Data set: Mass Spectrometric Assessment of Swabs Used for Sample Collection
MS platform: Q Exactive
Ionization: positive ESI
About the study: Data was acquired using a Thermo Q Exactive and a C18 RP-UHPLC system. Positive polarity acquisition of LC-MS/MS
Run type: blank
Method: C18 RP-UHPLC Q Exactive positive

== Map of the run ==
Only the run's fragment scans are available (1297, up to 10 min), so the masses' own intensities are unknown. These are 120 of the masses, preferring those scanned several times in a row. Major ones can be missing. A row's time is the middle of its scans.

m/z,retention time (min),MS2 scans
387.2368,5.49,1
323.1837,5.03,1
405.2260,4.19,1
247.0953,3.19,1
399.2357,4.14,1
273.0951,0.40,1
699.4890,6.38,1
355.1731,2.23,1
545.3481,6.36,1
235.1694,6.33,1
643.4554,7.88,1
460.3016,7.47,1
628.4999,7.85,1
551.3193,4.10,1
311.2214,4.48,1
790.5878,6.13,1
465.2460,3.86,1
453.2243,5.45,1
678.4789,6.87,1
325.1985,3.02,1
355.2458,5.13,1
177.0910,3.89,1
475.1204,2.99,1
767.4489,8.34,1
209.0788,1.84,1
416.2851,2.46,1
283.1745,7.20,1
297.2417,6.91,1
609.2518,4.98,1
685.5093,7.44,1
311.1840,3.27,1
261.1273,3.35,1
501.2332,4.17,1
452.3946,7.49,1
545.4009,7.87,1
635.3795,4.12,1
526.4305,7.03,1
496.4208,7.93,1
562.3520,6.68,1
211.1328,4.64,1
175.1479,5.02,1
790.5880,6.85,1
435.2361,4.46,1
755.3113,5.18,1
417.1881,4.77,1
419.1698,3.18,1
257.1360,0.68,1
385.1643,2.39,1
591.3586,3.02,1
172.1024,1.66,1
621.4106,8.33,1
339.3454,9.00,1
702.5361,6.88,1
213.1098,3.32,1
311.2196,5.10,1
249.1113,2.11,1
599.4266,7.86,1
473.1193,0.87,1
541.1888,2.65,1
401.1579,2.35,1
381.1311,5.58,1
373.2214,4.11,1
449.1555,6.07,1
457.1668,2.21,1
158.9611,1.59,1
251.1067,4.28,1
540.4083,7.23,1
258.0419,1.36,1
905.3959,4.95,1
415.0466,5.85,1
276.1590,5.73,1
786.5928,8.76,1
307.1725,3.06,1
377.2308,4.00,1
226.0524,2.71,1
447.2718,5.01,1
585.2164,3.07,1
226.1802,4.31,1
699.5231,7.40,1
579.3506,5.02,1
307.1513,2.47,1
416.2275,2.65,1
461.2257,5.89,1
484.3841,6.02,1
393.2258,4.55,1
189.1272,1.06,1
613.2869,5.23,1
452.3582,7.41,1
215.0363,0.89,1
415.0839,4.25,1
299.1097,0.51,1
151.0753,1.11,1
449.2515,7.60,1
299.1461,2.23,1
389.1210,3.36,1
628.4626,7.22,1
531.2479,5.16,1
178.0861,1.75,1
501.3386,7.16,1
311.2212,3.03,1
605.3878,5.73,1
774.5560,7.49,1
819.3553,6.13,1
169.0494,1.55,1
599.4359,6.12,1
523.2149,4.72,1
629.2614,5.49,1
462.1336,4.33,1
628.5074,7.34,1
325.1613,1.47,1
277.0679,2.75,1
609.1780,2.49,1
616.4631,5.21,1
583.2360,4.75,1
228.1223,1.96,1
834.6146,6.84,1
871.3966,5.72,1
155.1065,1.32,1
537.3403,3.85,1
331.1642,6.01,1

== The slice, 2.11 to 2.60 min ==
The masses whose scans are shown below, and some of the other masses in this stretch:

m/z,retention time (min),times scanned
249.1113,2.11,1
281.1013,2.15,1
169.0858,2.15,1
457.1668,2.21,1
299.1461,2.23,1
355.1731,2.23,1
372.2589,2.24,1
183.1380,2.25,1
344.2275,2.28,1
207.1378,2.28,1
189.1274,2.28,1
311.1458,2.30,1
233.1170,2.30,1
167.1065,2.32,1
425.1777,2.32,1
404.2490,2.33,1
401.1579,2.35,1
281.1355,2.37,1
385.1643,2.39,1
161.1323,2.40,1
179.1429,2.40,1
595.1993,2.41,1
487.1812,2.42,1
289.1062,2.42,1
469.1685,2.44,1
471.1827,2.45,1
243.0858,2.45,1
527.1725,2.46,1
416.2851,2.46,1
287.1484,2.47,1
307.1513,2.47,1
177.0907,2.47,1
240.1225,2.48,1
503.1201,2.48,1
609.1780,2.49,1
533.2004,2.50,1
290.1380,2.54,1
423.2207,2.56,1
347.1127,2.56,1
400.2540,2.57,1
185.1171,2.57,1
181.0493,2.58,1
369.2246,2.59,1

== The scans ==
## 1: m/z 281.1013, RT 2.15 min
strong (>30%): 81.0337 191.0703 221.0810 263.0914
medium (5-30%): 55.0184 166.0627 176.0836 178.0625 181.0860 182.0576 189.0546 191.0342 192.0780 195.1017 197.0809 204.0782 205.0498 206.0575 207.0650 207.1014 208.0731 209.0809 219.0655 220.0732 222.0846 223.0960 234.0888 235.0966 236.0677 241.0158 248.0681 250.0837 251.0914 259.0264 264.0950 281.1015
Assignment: Composition C14H17O6+; not identified further. Estimated probability 0.99.
Assigned peaks: 281.1015: precursor; 263.0914: C14H15O5+ (H2O lost); 251.0914: C13H15O5+ (CH2O lost); 250.0837: C13H14O5+•; 235.0966: C13H15O4+ (CH2O2 lost); 234.0888: C13H14O4+•; 223.0960: C12H15O4+ (C2H2O2 lost); 221.0810: C12H13O4+ (C2H4O2 lost); 220.0732: C12H12O4+•; 219.0655: C12H11O4+ (C2H6O2 lost); 209.0809: C11H13O4+ (C3H4O2 lost); 207.1014: C12H15O3+ (C2H2O3 lost); 207.0650: C11H11O4+ (C3H6O2 lost); 206.0575: C11H10O4+•; 205.0498: C11H9O4+ (C3H8O2 lost); 204.0782: C12H12O3+•; 197.0809: C10H13O4+ (C4H4O2 lost); 195.1017: C11H15O3+ (C3H2O3 lost); 192.0780: C11H12O3+•; 191.0703: C11H11O3+ (C3H6O3 lost); 191.0342: C10H7O4+ (C4H10O2 lost); 189.0546: C11H9O3+ (C3H8O3 lost); 181.0860: C10H13O3+; 178.0625: C10H10O3+•; 81.0337: C5H5O+; 55.0184: C3H3O+

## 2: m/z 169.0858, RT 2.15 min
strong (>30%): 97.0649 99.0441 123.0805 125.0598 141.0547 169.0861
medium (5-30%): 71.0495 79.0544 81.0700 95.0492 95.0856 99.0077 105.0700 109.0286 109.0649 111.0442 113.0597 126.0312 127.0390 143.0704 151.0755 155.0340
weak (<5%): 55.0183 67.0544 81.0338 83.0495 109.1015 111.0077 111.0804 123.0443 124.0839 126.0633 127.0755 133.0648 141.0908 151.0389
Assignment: Ion C9H13O3+, likely [M+H]+ of C9H12O3; structure open. Estimated probability 0.75.
Candidates for C9H12O3 [M+H]+, with the chance of each: 0.05 Epoxyoxophorone, CC1(C)CC(=O)C2OC2(C)C1=O; 0.05 2-ethylidene-3-(2-oxoethyl)pentanedial, CC=C(C=O)C(CC=O)CC=O; 0.04 Salinilactone F, CCCC(=O)C12CC1COC2=O; 0.86 other
Assigned peaks: 169.0861: precursor; 151.0755: C9H11O2+ (H2O lost); 143.0704: C7H11O3+ (C2H2 lost); 141.0547: C7H9O3+ (C2H4 lost); 127.0390: C6H7O3+ (C3H6 lost); 125.0598: C7H9O2+ (C2H4O lost); 123.0805: C8H11O+ (CH2O2 lost); 113.0597: C6H9O2+ (C3H4O lost); 111.0442: C6H7O2+ (C3H6O lost); 109.0649: C7H9O+ (C2H4O2 lost); 109.0286: C6H5O2+ (C3H8O lost); 105.0700: C8H9+ (CH2O2 + H2O lost); 99.0441: C5H7O2+ (C4H6O lost); 99.0077: C4H3O3+ (C5H10 lost); 97.0649: C6H9O+ (C3H4O2 lost); 95.0856: C7H11+ (C2H2O3 lost); 95.0492: C6H7O+ (C3H6O2 lost); 81.0700: C6H9+ (C3H4O3 lost); 81.0338: C5H5O+ (C4H8O2 lost); 79.0544: C6H7+ (C3H6O3 lost); 71.0495: C4H7O+ (C5H6O2 lost); 55.0183: C3H3O+

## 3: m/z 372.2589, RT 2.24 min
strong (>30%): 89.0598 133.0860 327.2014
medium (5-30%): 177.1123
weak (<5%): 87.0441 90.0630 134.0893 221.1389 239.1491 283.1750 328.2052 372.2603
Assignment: Ion C16H38NO8+, likely [M+NH4]+ of C16H34O8; structure open. Estimated probability 0.95. Likely class: Organooxygen compounds.
Candidates for C16H34O8 [M+NH4]+, with the chance of each: 0.20 CCOCCOCCOCCOCCOCCOCCOCCO; 0.80 other
Assigned peaks: 372.2603: precursor; 327.2014: C14H31O8+ (C2H7N lost); 239.1491: C10H23O6+; 177.1123: C8H17O4+; 133.0860: C6H13O3+; 89.0598: C4H9O2+

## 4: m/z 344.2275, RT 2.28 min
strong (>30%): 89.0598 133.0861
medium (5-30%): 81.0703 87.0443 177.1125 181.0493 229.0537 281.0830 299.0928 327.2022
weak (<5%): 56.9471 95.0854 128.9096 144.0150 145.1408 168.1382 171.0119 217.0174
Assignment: heptaethylene glycol, OCCOCCOCCOCCOCCOCCOCCO; C14H30O8, [M+NH4]+. No standard was run. Estimated probability 0.92.
Candidates for C14H30O8 [M+NH4]+, with the chance of each: 0.92 heptaethylene glycol, OCCOCCOCCOCCOCCOCCOCCO; 0.08 other
Assigned peaks: 327.2022: C14H31O8+ (NH3 lost); 177.1125: C8H17O4+; 168.1382: C10H18NO+; 133.0861: C6H13O3+; 95.0854: C7H11+; 89.0598: C4H9O2+; 87.0443: C4H7O2+; 81.0703: C6H9+

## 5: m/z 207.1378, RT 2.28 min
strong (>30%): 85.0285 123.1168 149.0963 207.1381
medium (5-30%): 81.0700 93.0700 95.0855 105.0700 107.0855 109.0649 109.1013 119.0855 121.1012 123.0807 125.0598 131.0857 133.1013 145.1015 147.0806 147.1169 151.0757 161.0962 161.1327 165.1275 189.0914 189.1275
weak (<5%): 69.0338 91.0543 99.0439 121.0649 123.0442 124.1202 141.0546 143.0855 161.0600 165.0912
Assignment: Composition C13H19O2+; not identified further. Estimated probability 0.99.
Assigned peaks: 207.1381: precursor; 189.1275: C13H17O+ (H2O lost); 165.1275: C11H17O+ (C2H2O lost); 161.1327: C12H17+ (CH2O2 lost); 161.0962: C11H13O+ (C2H6O lost); 151.0757: C9H11O2+ (C4H8 lost); 149.0963: C10H13O+ (C3H6O lost); 147.1169: C11H15+ (C2H4O2 lost); 147.0806: C10H11O+ (C3H8O lost); 145.1015: C11H13+ (C2H6O2 lost); 133.1013: C10H13+ (C3H6O2 lost); 131.0857: C10H11+ (C3H8O2 lost); 125.0598: C7H9O2+ (C6H10 lost); 123.1168: C9H15+ (C4H4O2 lost); 123.0807: C8H11O+ (C5H8O lost); 121.1012: C9H13+ (C4H6O2 lost); 119.0855: C9H11+ (C4H8O2 lost); 109.1013: C8H13+ (C5H6O2 lost); 109.0649: C7H9O+ (C6H10O lost); 107.0855: C8H11+; 105.0700: C8H9+; 95.0855: C7H11+; 93.0700: C7H9+; 85.0285: C4H5O2+; 81.0700: C6H9+

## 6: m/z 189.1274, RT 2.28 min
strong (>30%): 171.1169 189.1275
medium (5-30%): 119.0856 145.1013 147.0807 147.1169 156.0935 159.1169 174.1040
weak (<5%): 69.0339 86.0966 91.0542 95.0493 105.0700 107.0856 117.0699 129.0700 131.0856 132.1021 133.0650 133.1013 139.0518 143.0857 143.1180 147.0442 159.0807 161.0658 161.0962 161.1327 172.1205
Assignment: Composition C13H17O+; not identified further. Estimated probability 1.00.
Assigned peaks: 189.1275: precursor; 171.1169: C13H15+ (H2O lost); 161.0962: C11H13O+ (C2H4 lost); 159.1169: C12H15+ (CH2O lost); 156.0935: C12H12+•; 147.1169: C11H15+ (C2H2O lost); 147.0807: C10H11O+ (C3H6 lost); 145.1013: C11H13+ (C2H4O lost); 143.0857: C11H11+ (C2H6O lost); 133.1013: C10H13+ (C3H4O lost); 131.0856: C10H11+ (C3H6O lost); 119.0856: C9H11+ (C4H6O lost); 107.0856: C8H11+ (C5H6O lost); 105.0700: C8H9+ (C5H8O lost); 69.0339: C4H5O+

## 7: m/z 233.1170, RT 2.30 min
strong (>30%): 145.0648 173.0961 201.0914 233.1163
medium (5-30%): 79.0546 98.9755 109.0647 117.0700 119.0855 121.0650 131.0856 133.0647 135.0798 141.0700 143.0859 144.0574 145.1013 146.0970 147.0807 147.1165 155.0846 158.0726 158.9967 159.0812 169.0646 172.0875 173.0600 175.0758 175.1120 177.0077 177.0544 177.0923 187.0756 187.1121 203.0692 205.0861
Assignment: Composition C14H17O3+; not identified further. Estimated probability 0.99.
Assigned peaks: 233.1163: precursor; 205.0861: C12H13O3+ (C2H4 lost); 201.0914: C13H13O2+ (CH4O lost); 187.1121: C13H15O+ (CH2O2 lost); 187.0756: C12H11O2+ (C2H6O lost); 177.0544: C10H9O3+ (C4H8 lost); 175.1120: C12H15O+ (C2H2O2 lost); 175.0758: C11H11O2+ (C3H6O lost); 173.0961: C12H13O+ (C2H4O2 lost); 173.0600: C11H9O2+ (C3H8O lost); 169.0646: C12H9O+; 159.0812: C11H11O+ (C3H6O2 lost); 158.0726: C11H10O+•; 147.1165: C11H15+ (C3H2O3 lost); 147.0807: C10H11O+ (C4H6O2 lost); 145.1013: C11H13+ (C3H4O3 lost); 145.0648: C10H9O+ (C4H8O2 lost); 143.0859: C11H11+ (C3H6O3 lost); 141.0700: C11H9+ (C3H8O3 lost); 135.0798: C9H11O+ (C5H6O2 lost); 133.0647: C9H9O+; 131.0856: C10H11+; 121.0650: C8H9O+; 119.0855: C9H11+; 117.0700: C9H9+; 109.0647: C7H9O+; 79.0546: C6H7+

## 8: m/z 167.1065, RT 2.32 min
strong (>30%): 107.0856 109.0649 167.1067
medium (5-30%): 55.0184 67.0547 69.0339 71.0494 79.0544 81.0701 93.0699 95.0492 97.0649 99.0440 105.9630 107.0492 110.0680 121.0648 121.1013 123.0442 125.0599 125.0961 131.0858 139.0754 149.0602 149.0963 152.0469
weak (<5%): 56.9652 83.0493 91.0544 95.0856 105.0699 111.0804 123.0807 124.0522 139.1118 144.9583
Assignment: Composition C10H15O2+; not identified further. Estimated probability 1.00.
Assigned peaks: 167.1067: precursor; 149.0963: C10H13O+ (H2O lost); 139.0754: C8H11O2+ (C2H4 lost); 131.0858: C10H11+ (2 H2O lost); 125.0961: C8H13O+ (C2H2O lost); 125.0599: C7H9O2+ (C3H6 lost); 123.0807: C8H11O+ (C2H4O lost); 123.0442: C7H7O2+ (C3H8 lost); 121.1013: C9H13+ (CH2O2 lost); 121.0648: C8H9O+ (C2H6O lost); 109.0649: C7H9O+ (C3H6O lost); 107.0856: C8H11+ (C2H4O2 lost); 107.0492: C7H7O+ (C3H8O lost); 99.0440: C5H7O2+ (C5H8 lost); 97.0649: C6H9O+ (C4H6O lost); 95.0856: C7H11+ (C3H4O2 lost); 95.0492: C6H7O+ (C4H8O lost); 93.0699: C7H9+ (C3H6O2 lost); 91.0544: C7H7+ (C3H8O2 lost); 83.0493: C5H7O+ (C5H8O lost); 81.0701: C6H9+ (C4H6O2 lost); 79.0544: C6H7+ (C4H8O2 lost); 71.0494: C4H7O+ (C6H8O lost); 69.0339: C4H5O+ (C6H10O lost); 67.0547: C5H7+; 55.0184: C3H3O+

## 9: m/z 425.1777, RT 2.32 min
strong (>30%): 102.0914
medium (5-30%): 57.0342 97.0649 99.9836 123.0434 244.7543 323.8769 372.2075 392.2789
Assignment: Low-mass fragments fit 102.0914 C5H12NO+, 97.0649 C6H9O+, 57.0342 C3H5O+. No formula scored well. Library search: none.

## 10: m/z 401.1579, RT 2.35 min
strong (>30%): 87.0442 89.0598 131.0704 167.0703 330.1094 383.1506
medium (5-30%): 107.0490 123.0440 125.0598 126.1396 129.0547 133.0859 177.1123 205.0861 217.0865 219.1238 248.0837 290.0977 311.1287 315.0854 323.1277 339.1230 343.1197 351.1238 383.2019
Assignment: Ion formula probably C22H25O7+. Estimated probability 0.87.
Assigned peaks: 383.1506: C22H23O6+ (H2O lost); 351.1238: C21H19O5+; 339.1230: C20H19O5+ (C2H6O2 lost); 330.1094: C18H18O6+•; 323.1277: C20H19O4+ (C2H6O3 lost); 315.0854: C17H15O6+ (C5H10O lost); 311.1287: C19H19O4+ (C3H6O3 lost); 219.1238: C10H19O5+; 217.0865: C13H13O3+; 205.0861: C12H13O3+; 177.1123: C8H17O4+; 167.0703: C9H11O3+; 133.0859: C6H13O3+; 131.0704: C6H11O3+; 129.0547: C6H9O3+; 125.0598: C7H9O2+; 123.0440: C7H7O2+; 107.0490: C7H7O+; 89.0598: C4H9O2+; 87.0442: C4H7O2+

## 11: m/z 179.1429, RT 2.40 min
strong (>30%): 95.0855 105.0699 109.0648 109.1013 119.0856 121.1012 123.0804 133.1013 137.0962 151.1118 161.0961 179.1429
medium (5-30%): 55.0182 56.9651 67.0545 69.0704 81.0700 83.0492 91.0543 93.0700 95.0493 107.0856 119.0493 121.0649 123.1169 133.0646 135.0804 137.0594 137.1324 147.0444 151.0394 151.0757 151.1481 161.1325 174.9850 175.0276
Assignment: Composition C12H19O+; not identified further. Estimated probability 1.00.
Assigned peaks: 179.1429: precursor; 161.1325: C12H17+ (H2O lost); 151.1481: C11H19+ (CO lost); 151.1118: C10H15O+ (C2H4 lost); 137.1324: C10H17+ (C2H2O lost); 137.0962: C9H13O+ (C3H6 lost); 135.0804: C9H11O+ (C3H8 lost); 133.1013: C10H13+ (C2H6O lost); 123.1169: C9H15+ (C3H4O lost); 123.0804: C8H11O+ (C4H8 lost); 121.1012: C9H13+ (C3H6O lost); 121.0649: C8H9O+ (C4H10 lost); 119.0856: C9H11+ (C3H8O lost); 109.1013: C8H13+ (C4H6O lost); 109.0648: C7H9O+ (C5H10 lost); 107.0856: C8H11+ (C4H8O lost); 105.0699: C8H9+ (C4H10O lost); 95.0855: C7H11+ (C5H8O lost); 95.0493: C6H7O+ (C6H12 lost); 93.0700: C7H9+ (C5H10O lost); 91.0543: C7H7+ (C5H12O lost); 83.0492: C5H7O+ (C7H12 lost); 81.0700: C6H9+ (C6H10O lost); 69.0704: C5H9+; 67.0545: C5H7+; 55.0182: C3H3O+

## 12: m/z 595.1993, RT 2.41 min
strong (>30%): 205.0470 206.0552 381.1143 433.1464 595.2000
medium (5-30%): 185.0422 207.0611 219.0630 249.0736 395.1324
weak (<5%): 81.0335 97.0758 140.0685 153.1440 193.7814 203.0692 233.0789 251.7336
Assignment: Ion C26H36NaO14+, likely [M+Na]+ of C26H36O14; structure open. Estimated probability 0.99.
Candidates for C26H36O14 [M+Na]+, with the chance of each: 0.20 COc1cc(CO)cc(OC)c1OC(CO)C(O)c1cc(OC)c(OC2OC(CO)C(O)C(O)C2O)c(OC)c1 (in silico); 0.80 other
Assigned peaks: 595.2000: precursor; 433.1464: C20H26NaO9+; 381.1143: C16H22NaO9+; 249.0736: C11H14NaO5+; 233.0789: C11H14NaO4+; 219.0630: C10H12NaO4+; 206.0552: C9H11NaO4+•; 205.0470: C9H10NaO4+; 185.0422: C6H10NaO5+; 81.0335: C5H5O+

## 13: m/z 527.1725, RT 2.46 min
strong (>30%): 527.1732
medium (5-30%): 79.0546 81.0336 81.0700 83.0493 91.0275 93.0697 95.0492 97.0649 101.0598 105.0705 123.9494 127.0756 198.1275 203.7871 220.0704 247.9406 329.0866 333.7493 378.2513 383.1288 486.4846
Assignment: Ion formula probably C22H32NaO13+. Estimated probability 0.81.
Assigned peaks: 527.1732: precursor; 329.0866: C14H17O9+; 220.0704: C10H13NaO4+•; 127.0756: C7H11O2+; 105.0705: C8H9+; 101.0598: C5H9O2+; 97.0649: C6H9O+; 95.0492: C6H7O+; 93.0697: C7H9+; 83.0493: C5H7O+; 81.0700: C6H9+; 81.0336: C5H5O+; 79.0546: C6H7+

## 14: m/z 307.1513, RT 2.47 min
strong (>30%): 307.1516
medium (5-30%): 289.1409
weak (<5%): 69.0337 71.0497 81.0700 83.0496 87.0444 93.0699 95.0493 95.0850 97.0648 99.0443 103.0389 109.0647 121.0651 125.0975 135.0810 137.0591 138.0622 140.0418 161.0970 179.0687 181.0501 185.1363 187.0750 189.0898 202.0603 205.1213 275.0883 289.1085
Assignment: Ion C15H24NaO5+, likely [M+Na]+ of C15H24O5; structure open. Estimated probability 0.93.
Assigned peaks: 307.1516: precursor; 289.1409: C15H22NaO4+ (H2O lost); 189.0898: C10H14NaO2+; 187.0750: C12H11O2+; 181.0501: C9H9O4+; 179.0687: C8H12NaO3+; 161.0970: C11H13O+; 137.0591: C8H9O2+; 135.0810: C9H11O+; 121.0651: C8H9O+; 109.0647: C7H9O+; 103.0389: C4H7O3+; 99.0443: C5H7O2+; 97.0648: C6H9O+; 95.0850: C7H11+; 95.0493: C6H7O+; 93.0699: C7H9+; 87.0444: C4H7O2+; 83.0496: C5H7O+; 81.0700: C6H9+; 71.0497: C4H7O+; 69.0337: C4H5O+

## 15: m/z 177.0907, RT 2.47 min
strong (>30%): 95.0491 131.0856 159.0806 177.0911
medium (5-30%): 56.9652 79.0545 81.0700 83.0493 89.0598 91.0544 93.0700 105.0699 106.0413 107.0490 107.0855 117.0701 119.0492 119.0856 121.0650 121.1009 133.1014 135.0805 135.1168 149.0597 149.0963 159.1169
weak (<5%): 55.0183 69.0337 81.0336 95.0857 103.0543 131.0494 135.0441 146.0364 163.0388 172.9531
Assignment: Ion C11H13O2+, likely [M+H]+ of C11H12O2; structure open. Estimated probability 0.80.
Candidates for C11H12O2 [M+H]+, with the chance of each: 0.06 tetracyclo[6.3.0.02,6.05,9]undecane-3,11-dione, O=C1CC2C3CC(=O)C4C3CC2C14; 0.04 2,3a,5,6,7,7a-hexahydro-1H-cyclopenta[a]pentalene-3,4-dione, O=C1CCC2=C1C1C(=O)CCC1C2; 0.90 other
Assigned peaks: 177.0911: precursor; 159.0806: C11H11O+ (H2O lost); 149.0963: C10H13O+ (CO lost); 149.0597: C9H9O2+ (C2H4 lost); 135.0805: C9H11O+ (C2H2O lost); 135.0441: C8H7O2+ (C3H6 lost); 133.1014: C10H13+ (CO2 lost); 131.0856: C10H11+ (CH2O2 lost); 131.0494: C9H7O+ (C2H6O lost); 121.1009: C9H13+ (C2O2 lost); 121.0650: C8H9O+ (C3H4O lost); 119.0856: C9H11+ (C2H2O2 lost); 119.0492: C8H7O+ (C3H6O lost); 117.0701: C9H9+ (C2H4O2 lost); 107.0855: C8H11+ (C3H2O2 lost); 107.0490: C7H7O+ (C4H6O lost); 106.0413: C7H6O+•; 105.0699: C8H9+ (C3H4O2 lost); 103.0543: C8H7+ (C3H6O2 lost); 95.0857: C7H11+ (C4H2O2 lost); 95.0491: C6H7O+ (C5H6O lost); 93.0700: C7H9+ (C4H4O2 lost); 91.0544: C7H7+ (C4H6O2 lost); 83.0493: C5H7O+ (C6H6O lost); 81.0700: C6H9+ (C5H4O2 lost); 81.0336: C5H5O+ (C6H8O lost); 79.0545: C6H7+ (C5H6O2 lost); 69.0337: C4H5O+; 55.0183: C3H3O+

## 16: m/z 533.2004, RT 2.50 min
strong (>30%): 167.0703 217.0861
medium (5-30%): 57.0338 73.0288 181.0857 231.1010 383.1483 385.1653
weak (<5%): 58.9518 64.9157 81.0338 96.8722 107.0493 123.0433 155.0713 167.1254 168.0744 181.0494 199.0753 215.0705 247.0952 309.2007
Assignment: Composition C27H33O11+; not identified further. Estimated probability 0.99.
Assigned peaks: 385.1653: C22H25O6+; 383.1483: C22H23O6+; 231.1010: C14H15O3+; 217.0861: C13H13O3+; 215.0705: C13H11O3+; 181.0857: C10H13O3+; 181.0494: C9H9O4+; 167.0703: C9H11O3+; 73.0288: C3H5O2+; 57.0338: C3H5O+

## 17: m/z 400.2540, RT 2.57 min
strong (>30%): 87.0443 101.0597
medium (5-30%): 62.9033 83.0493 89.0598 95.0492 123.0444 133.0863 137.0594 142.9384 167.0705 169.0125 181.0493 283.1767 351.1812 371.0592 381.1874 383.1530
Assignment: Ion C17H38NO9+, likely [M+NH4]+ of C17H34O9; structure open. Estimated probability 0.91.
Assigned peaks: 283.1767: C12H27O7+; 181.0493: C9H9O4+; 169.0125: C7H5O5+; 167.0705: C9H11O3+; 137.0594: C8H9O2+; 133.0863: C6H13O3+; 123.0444: C7H7O2+; 101.0597: C5H9O2+; 95.0492: C6H7O+; 89.0598: C4H9O2+; 87.0443: C4H7O2+; 83.0493: C5H7O+

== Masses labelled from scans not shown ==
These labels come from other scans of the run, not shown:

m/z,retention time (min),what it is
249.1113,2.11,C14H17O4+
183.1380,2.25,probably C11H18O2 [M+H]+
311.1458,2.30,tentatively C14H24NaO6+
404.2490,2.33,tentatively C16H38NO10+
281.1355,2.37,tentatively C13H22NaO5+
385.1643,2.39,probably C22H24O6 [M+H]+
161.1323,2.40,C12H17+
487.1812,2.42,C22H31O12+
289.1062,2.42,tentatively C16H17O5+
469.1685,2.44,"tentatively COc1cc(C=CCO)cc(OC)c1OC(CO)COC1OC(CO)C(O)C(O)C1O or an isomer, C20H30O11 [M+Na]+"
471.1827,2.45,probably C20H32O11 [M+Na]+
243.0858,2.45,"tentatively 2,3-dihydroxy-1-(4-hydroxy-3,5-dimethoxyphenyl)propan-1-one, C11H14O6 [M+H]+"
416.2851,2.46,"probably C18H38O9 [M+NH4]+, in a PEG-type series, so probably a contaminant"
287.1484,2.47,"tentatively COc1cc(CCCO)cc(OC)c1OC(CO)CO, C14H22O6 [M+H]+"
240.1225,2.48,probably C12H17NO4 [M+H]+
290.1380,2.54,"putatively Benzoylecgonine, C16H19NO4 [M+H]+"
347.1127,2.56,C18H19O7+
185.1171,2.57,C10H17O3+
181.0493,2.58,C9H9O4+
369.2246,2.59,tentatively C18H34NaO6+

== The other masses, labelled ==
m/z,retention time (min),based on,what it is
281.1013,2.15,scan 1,C14H17O6+
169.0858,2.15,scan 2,probably C9H12O3 [M+H]+
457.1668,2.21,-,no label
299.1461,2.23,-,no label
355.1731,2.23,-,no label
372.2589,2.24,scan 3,"probably C16H34O8 [M+NH4]+, in a PEG-type series, so probably a contaminant"
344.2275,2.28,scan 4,"heptaethylene glycol, C14H30O8 [M+NH4]+, usually a lab contaminant"
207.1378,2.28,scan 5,C13H19O2+
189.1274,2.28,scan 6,C13H17O+
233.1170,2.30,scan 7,C14H17O3+
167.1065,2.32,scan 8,C10H15O2+
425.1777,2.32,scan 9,no label
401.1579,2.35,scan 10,tentatively C22H25O7+
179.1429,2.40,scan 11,C12H19O+
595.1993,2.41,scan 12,probably C26H36O14 [M+Na]+
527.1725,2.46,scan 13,tentatively C22H32NaO13+
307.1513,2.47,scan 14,probably C15H24O5 [M+Na]+
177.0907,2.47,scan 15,probably C11H12O2 [M+H]+
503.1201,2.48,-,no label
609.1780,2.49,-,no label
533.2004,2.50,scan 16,C27H33O11+
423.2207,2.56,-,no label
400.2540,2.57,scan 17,probably C17H34O9 [M+NH4]+